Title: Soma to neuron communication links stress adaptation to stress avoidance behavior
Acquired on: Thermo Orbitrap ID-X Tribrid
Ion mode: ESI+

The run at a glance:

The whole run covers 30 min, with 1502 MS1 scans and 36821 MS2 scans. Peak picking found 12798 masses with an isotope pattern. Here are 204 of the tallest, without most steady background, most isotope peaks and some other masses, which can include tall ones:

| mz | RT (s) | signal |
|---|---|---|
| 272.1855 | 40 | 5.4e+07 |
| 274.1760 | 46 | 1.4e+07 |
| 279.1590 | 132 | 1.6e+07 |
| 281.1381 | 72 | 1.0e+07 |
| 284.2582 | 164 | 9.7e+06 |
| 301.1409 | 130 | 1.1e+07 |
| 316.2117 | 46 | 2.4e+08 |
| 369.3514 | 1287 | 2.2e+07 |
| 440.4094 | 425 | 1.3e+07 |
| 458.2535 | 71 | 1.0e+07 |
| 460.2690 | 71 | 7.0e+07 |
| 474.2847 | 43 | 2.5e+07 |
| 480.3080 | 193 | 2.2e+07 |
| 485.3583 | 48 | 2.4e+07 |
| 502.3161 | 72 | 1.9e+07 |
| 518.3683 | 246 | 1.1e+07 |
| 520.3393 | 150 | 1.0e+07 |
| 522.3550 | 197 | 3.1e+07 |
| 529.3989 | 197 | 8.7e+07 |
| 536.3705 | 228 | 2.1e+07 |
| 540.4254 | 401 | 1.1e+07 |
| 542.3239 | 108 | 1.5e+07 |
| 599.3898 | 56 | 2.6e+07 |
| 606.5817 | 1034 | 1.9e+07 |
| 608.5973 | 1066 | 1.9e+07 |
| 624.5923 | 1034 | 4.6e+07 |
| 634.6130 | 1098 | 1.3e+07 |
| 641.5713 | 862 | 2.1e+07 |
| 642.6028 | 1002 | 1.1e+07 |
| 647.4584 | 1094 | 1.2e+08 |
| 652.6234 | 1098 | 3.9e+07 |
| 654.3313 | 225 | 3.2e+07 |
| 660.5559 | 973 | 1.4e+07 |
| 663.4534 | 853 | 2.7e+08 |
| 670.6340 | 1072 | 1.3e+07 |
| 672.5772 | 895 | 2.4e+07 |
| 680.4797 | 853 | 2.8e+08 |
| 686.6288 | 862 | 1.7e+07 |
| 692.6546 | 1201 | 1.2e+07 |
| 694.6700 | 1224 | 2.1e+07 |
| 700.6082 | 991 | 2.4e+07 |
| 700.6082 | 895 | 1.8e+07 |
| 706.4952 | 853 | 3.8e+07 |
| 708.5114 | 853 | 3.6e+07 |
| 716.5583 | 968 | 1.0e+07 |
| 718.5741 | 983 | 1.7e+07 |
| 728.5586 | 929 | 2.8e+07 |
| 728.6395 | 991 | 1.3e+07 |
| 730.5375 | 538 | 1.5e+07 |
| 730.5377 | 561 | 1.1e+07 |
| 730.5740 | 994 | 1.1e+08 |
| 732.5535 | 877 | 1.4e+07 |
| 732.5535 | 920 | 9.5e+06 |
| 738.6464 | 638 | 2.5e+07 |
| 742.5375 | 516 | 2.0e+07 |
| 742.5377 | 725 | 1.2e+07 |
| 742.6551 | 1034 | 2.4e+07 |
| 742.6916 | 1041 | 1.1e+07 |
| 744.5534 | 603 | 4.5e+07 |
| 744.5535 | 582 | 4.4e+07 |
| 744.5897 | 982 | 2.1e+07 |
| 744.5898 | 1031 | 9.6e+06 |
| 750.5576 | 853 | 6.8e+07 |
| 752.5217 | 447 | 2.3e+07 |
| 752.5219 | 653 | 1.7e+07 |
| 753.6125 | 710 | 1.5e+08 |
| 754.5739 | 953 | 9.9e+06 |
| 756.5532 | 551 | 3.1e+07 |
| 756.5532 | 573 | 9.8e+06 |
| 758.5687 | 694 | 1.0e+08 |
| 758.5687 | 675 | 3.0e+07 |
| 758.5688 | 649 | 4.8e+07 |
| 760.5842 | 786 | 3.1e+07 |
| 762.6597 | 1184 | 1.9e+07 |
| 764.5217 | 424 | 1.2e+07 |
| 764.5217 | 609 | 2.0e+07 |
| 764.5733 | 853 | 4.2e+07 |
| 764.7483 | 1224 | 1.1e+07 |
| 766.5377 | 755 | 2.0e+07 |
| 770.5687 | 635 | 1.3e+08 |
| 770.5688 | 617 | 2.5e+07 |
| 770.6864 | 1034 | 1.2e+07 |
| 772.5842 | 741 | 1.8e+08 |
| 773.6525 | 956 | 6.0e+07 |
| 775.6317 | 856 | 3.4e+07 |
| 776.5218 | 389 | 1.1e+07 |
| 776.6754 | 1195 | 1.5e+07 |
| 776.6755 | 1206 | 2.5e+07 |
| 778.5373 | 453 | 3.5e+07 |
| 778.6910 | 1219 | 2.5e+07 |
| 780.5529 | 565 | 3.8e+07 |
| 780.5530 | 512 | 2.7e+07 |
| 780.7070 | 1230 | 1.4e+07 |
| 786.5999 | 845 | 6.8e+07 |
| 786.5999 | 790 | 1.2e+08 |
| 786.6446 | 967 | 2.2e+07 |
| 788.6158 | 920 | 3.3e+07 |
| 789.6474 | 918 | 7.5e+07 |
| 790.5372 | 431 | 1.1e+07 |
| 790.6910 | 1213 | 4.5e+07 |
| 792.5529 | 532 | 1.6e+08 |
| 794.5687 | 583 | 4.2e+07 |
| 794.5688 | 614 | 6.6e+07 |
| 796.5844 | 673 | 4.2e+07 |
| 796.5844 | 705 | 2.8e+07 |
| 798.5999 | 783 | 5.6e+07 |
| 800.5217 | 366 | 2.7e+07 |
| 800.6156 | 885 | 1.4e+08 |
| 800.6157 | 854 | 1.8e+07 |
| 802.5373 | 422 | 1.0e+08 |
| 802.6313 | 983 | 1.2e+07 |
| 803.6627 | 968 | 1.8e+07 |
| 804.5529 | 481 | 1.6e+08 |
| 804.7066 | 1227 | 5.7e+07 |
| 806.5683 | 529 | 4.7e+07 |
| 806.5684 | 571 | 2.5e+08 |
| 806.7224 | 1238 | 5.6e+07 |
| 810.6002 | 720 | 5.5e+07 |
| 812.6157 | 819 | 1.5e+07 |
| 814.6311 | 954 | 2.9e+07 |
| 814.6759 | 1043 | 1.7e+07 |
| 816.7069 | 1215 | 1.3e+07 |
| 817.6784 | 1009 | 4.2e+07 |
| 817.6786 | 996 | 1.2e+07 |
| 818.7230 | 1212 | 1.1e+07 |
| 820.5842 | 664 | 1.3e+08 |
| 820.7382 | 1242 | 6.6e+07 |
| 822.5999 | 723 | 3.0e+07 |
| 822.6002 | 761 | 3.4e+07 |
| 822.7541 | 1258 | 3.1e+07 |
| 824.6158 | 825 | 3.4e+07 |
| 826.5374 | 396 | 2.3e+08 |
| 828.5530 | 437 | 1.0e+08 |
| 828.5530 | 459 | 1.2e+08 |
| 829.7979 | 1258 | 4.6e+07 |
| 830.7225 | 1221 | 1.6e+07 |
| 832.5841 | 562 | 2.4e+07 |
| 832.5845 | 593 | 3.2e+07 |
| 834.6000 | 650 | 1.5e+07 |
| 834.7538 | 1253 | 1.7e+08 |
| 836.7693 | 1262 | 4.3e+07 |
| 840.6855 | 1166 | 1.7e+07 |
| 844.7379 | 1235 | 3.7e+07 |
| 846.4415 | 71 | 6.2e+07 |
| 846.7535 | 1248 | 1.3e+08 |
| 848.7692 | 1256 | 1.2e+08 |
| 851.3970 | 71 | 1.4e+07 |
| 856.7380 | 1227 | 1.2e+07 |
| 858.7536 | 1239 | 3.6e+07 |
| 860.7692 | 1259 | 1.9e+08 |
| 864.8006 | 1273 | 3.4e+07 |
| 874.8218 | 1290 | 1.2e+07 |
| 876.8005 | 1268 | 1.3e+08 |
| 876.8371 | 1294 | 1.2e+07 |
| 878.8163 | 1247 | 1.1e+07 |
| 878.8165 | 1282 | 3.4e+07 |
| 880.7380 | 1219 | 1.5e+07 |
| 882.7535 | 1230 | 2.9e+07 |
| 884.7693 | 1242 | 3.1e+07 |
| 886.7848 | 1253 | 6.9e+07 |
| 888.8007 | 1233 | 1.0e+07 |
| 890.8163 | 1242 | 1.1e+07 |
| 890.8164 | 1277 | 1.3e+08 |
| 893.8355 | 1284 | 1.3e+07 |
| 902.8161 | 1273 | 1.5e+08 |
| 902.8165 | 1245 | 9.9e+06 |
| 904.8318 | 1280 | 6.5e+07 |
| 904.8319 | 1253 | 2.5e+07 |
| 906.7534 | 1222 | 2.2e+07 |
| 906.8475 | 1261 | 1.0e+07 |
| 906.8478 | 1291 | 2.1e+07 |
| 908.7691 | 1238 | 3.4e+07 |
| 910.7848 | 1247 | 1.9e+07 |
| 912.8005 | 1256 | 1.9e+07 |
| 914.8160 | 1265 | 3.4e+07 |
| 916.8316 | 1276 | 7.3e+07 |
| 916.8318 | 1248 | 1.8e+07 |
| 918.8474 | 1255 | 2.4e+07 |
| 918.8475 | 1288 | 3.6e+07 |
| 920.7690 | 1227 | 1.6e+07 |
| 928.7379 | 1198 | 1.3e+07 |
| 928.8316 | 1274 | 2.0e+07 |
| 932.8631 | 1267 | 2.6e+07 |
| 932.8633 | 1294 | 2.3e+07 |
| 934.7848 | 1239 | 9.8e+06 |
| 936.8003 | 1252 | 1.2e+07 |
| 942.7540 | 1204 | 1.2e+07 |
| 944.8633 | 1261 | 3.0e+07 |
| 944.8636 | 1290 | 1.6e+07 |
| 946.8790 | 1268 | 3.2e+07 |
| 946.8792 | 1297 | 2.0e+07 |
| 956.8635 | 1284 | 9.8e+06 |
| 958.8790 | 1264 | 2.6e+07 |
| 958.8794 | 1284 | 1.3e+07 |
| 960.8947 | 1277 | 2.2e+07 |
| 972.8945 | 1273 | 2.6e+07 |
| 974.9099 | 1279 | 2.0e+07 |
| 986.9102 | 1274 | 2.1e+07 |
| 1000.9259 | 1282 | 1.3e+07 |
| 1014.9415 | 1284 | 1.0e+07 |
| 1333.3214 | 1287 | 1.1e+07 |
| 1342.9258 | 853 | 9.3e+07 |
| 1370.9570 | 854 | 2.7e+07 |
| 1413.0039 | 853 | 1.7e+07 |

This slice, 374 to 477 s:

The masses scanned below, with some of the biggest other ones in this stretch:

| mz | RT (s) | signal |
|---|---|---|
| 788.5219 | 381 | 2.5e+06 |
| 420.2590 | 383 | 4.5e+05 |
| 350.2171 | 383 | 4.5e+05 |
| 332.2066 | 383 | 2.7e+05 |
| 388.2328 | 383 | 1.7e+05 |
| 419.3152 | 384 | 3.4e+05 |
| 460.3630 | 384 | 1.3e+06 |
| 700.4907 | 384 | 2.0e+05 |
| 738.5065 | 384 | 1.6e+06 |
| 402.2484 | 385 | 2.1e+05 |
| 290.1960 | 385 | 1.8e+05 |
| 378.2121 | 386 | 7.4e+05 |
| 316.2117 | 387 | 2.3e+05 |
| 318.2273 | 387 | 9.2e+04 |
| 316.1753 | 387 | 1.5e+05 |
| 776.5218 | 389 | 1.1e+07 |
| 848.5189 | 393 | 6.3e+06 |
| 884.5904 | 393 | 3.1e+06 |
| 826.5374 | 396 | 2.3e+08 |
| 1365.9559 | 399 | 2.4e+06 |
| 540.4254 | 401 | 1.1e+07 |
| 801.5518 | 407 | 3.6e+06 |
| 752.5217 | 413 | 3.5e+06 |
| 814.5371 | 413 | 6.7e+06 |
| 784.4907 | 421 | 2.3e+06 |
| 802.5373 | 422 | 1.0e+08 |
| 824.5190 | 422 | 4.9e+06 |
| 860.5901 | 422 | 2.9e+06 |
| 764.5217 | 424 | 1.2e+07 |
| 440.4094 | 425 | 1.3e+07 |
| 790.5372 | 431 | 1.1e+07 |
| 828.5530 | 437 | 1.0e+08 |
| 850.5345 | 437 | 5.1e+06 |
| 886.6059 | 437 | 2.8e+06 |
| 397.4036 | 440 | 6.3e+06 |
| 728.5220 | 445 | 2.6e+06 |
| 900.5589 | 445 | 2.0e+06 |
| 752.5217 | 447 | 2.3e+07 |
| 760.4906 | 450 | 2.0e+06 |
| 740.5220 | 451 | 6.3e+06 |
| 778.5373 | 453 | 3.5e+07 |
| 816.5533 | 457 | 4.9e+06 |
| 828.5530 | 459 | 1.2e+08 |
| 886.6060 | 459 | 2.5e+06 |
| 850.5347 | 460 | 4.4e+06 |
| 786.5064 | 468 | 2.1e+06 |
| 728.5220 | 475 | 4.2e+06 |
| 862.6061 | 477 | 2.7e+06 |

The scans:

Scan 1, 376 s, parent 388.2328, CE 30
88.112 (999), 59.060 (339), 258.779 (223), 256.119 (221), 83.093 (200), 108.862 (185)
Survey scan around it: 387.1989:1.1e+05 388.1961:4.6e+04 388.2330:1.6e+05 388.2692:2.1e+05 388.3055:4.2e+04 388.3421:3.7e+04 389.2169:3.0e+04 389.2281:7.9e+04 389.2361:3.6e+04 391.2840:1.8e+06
Tentative composition C19H34NO7+. This ion alone may not settle the call. The spectrum may be mixed.

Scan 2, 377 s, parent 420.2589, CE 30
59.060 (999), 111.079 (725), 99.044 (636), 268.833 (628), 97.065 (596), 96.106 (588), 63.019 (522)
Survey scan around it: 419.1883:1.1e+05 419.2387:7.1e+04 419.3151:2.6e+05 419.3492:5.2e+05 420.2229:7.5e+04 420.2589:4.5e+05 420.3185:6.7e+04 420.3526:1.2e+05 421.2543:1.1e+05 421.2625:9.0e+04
Tentative composition C20H38NO8+. This scan alone may not settle the call.

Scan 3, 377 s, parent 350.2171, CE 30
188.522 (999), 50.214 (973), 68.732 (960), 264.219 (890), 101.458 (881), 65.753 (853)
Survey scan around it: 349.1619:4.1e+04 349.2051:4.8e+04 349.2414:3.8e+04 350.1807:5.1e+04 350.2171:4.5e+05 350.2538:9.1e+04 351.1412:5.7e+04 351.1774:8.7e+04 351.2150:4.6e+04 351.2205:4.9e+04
Tentative composition C16H32NO7+. This ion alone may not settle the call. Much of the strong signal is not assigned to this ion.

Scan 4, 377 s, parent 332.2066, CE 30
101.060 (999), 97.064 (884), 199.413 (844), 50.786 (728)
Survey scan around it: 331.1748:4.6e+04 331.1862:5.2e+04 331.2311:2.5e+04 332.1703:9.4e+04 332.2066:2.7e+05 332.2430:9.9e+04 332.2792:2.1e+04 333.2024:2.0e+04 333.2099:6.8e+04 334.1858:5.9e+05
Tentative composition C16H30NO6+. This scan alone may not settle the call.
Peak assignments: 101.060 C5H9O2+; 97.064 C6H9O+

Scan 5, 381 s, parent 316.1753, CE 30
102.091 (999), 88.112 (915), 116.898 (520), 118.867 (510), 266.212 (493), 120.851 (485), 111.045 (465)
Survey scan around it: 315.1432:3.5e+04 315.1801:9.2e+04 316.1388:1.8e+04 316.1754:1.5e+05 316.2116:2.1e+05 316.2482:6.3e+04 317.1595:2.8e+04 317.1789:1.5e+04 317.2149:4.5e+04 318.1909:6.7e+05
Tentative composition C15H26NO6+. This scan alone may not settle the call. The spectrum may be mixed.
Peak assignments: 111.045 C6H7O2+; 102.091 C5H12NO+; 88.112 C5H14N+

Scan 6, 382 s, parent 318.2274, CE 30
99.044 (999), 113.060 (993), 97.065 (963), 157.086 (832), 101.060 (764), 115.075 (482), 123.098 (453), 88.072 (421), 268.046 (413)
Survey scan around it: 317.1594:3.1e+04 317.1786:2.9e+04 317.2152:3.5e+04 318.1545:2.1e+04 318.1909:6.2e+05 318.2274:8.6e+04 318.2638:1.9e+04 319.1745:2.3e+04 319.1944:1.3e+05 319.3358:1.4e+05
Tentative composition C16H32NO5+. The spectrum may be mixed.
Peak assignments: 157.086 C8H13O3+; 115.075 C6H11O2+; 113.060 C6H9O2+; 101.060 C5H9O2+; 99.044 C5H7O2+; 97.065 C6H9O+

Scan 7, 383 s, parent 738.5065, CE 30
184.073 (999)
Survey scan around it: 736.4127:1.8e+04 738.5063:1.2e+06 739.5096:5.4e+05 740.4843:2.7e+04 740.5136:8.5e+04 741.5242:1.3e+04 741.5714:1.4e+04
Ion C41H73NO8P+, likely [M+H]+ of C41H72NO8P; structure open. Class: Glycerophospholipids.
Peak assignments: 184.073 C5H15NO4P+

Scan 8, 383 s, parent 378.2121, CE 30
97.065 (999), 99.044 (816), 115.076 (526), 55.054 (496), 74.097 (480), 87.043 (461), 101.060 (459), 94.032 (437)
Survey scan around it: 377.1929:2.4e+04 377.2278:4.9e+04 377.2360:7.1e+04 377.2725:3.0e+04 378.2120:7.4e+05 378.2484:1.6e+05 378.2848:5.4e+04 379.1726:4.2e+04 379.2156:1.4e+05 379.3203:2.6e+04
Tentative composition C17H32NO8+. This scan alone may not settle the call.
Possible structures for C17H28O8 [M+NH4]+ (probability): C(OCC(COCC1CO1)(COCC1CO1)COCC1CO1)C1CO1, p=15%; other, p=85%
Peak assignments: 115.076 C6H11O2+; 101.060 C5H9O2+; 99.044 C5H7O2+; 97.065 C6H9O+; 87.043 C4H7O2+; 74.097 C4H12N+; 55.054 C4H7+

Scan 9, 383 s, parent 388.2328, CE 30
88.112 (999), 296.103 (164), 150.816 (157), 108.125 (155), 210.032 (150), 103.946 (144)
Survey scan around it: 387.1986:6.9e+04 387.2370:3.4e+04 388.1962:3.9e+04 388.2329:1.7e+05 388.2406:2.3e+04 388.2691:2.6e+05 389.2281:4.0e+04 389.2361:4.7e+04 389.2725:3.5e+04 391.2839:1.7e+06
Tentative composition C19H34NO7+. This ion alone may not settle the call. The spectrum may be mixed.
Peak assignments: 88.112 C5H14N+

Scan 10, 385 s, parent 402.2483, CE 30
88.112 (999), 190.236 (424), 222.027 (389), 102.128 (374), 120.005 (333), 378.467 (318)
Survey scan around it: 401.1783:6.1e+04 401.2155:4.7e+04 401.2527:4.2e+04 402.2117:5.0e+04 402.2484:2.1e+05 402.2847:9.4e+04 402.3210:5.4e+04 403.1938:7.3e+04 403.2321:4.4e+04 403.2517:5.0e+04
Tentative composition C20H36NO7+. This ion alone may not settle the call. The spectrum may be mixed.
Peak assignments: 102.128 C6H16N+; 88.112 C5H14N+

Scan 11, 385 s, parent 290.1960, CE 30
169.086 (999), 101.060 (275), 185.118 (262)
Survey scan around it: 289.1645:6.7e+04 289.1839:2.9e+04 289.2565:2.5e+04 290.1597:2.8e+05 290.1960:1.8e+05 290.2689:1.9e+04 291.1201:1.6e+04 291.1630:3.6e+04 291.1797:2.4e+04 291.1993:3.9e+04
Tentative composition C14H28NO5+. This scan alone may not settle the call. Much of the strong signal is not assigned to this ion. The spectrum may be mixed.

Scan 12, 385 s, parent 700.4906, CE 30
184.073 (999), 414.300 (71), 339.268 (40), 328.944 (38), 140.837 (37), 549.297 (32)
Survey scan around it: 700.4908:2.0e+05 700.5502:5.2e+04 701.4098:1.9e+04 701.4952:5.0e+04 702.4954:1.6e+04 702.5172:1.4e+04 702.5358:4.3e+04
Lipid: PC 30:3 (C38H70NO8P, [M+H]+).
Peak assignments: 339.268 C24H35O+; 184.073 C5H15NO4P+

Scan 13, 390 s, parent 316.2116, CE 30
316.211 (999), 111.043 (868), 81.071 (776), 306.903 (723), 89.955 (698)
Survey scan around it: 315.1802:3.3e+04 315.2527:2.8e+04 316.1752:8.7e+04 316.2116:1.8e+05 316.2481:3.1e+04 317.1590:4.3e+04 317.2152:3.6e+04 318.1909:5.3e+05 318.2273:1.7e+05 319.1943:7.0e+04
Tentative composition C16H30NO5+. This scan alone may not settle the call.

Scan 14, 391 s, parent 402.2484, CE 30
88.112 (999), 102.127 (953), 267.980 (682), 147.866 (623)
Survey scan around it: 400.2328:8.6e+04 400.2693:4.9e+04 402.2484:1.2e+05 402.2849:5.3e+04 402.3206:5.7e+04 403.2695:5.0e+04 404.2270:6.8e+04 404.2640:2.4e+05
Tentative composition C20H36NO7+. This ion alone may not settle the call.
Peak assignments: 102.127 C6H16N+; 88.112 C5H14N+

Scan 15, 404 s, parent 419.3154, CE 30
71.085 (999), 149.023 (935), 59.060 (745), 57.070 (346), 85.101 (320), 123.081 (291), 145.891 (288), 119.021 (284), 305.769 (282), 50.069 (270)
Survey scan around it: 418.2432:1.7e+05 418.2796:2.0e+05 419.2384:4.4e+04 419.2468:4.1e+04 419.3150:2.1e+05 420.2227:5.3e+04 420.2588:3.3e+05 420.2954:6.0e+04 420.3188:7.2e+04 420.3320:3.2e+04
[M+H]+ of C26H42O4; best candidate, uncertain: Maxacalcitol, C=C1C(=CC=C2CCCC3(C)C2CCC3C(C)OCCC(C)(C)O)CC(O)CC1O. Class: Benzene and substituted derivatives. This scan alone may not settle the call.
Possible structures for C26H42O4 [M+H]+ (probability): Maxacalcitol, C=C1C(=CC=C2CCCC3(C)C2CCC3C(C)OCCC(C)(C)O)CC(O)CC1O, p=52%; Octyl decyl phthalate, CCCCCCCCCCOC(=O)c1ccccc1C(=O)OCCCCCCCC, p=4%; Diisononyl phthalate, CC(C)CCCCCCOC(=O)c1ccccc1C(=O)OCCCCCCC(C)C, p=3%; other, p=41%
Peak assignments: 149.023 C8H5O3+; 85.101 C6H13+; 71.085 C5H11+; 57.070 C4H9+

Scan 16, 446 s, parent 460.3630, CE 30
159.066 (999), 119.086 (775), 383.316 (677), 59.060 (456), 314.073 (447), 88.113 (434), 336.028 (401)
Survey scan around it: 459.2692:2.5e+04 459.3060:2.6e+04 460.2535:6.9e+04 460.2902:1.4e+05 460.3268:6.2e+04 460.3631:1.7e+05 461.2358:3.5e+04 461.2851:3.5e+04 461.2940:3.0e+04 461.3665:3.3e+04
Composition C25H50NO6+; not identified further.
Peak assignments: 383.316 C23H43O4+ (C2H7NO2 lost); 159.066 C7H11O4+; 119.086 C9H11+

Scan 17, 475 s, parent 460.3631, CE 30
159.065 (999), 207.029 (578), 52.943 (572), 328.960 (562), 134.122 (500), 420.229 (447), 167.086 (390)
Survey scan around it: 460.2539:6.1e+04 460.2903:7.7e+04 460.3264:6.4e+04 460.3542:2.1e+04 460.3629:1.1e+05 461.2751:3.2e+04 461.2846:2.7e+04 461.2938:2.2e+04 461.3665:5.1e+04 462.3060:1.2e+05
Composition C25H50NO6+; not identified further. This scan alone may not settle the call. Much of the strong signal is not assigned to this ion. The spectrum may be mixed.

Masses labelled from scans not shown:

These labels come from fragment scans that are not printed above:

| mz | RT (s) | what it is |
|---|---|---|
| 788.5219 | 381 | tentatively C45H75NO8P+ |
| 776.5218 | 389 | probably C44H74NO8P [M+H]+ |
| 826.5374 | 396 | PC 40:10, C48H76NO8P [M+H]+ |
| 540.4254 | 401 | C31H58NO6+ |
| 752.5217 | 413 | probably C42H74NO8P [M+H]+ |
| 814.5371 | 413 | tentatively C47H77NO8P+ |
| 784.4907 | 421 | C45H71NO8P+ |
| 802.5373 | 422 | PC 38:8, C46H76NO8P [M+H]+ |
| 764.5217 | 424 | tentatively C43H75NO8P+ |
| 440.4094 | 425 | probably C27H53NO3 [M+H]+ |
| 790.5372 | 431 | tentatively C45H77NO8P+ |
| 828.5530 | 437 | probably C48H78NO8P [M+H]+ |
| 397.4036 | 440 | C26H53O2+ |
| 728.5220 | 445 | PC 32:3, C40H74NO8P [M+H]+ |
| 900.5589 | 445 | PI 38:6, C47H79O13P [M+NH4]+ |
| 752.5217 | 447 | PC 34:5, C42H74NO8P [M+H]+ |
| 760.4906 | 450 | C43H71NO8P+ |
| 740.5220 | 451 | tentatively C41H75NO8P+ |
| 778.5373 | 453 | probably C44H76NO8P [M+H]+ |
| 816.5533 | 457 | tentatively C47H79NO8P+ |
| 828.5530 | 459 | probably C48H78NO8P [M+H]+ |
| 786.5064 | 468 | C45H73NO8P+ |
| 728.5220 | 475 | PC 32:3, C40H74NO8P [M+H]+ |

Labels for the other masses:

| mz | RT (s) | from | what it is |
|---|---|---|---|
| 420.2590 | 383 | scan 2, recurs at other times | tentatively C20H38NO8+ (perhaps background, or a peak's tail) |
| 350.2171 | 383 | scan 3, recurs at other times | tentatively C16H32NO7+ (the spectrum may be mixed) (perhaps background, or a peak's tail) |
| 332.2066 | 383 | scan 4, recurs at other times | tentatively C16H30NO6+ (perhaps background, or a peak's tail) |
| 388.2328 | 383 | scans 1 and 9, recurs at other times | tentatively C19H34NO7+ (the spectrum may be mixed) (perhaps background, or a peak's tail) |
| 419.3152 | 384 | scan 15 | tentatively Maxacalcitol, C26H42O4 [M+H]+ |
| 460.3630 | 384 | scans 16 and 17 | C25H50NO6+ |
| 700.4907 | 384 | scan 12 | PC 30:3, C38H70NO8P [M+H]+ |
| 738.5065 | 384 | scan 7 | probably C41H72NO8P [M+H]+ |
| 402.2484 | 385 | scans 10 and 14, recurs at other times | tentatively C20H36NO7+ (the spectrum may be mixed) (perhaps background, or a peak's tail) |
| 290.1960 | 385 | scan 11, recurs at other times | tentatively C14H28NO5+ (the spectrum may be mixed) (perhaps background, or a peak's tail) |
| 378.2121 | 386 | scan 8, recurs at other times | tentatively C17H32NO8+ (perhaps background, or a peak's tail) |
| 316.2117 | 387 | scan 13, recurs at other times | tentatively C16H30NO5+ (perhaps background, or a peak's tail) |
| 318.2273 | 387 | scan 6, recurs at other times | tentatively C16H32NO5+ (the spectrum may be mixed) (perhaps background, or a peak's tail) |
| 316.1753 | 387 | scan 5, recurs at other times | tentatively C15H26NO6+ (the spectrum may be mixed) (perhaps background, or a peak's tail) |
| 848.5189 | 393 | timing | probably [M+Na]+ of the molecule that gives 826.5374 (PC 40:10) |
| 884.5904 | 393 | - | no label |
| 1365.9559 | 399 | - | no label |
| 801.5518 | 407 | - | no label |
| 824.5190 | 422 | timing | probably [M+Na]+ of the molecule that gives 802.5373 (PC 38:8) |
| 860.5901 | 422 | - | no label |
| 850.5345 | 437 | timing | probably [M+Na]+ of the molecule that gives 828.5530 (C48H78NO8P) |
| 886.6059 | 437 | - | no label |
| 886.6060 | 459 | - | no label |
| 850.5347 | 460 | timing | probably [M+Na]+ of the molecule that gives 828.5530 (C48H78NO8P) |
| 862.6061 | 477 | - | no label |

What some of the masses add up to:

- At 396 s, 2 masses probably come from one molecule, PC 40:10 (C48H76NO8P): 826.5374 [M+H]+ and 848.5189 [M+Na]+.
- At 422 s, 2 masses probably come from one molecule, PC 38:8 (C46H76NO8P): 802.5373 [M+H]+ and 824.5190 [M+Na]+.
- At 437 s, 2 masses probably come from one molecule, C48H78NO8P: 828.5530 [M+H]+ and 850.5345 [M+Na]+.
- At 459 s, 2 masses probably come from one molecule, C48H78NO8P: 828.5530 [M+H]+ and 850.5347 [M+Na]+.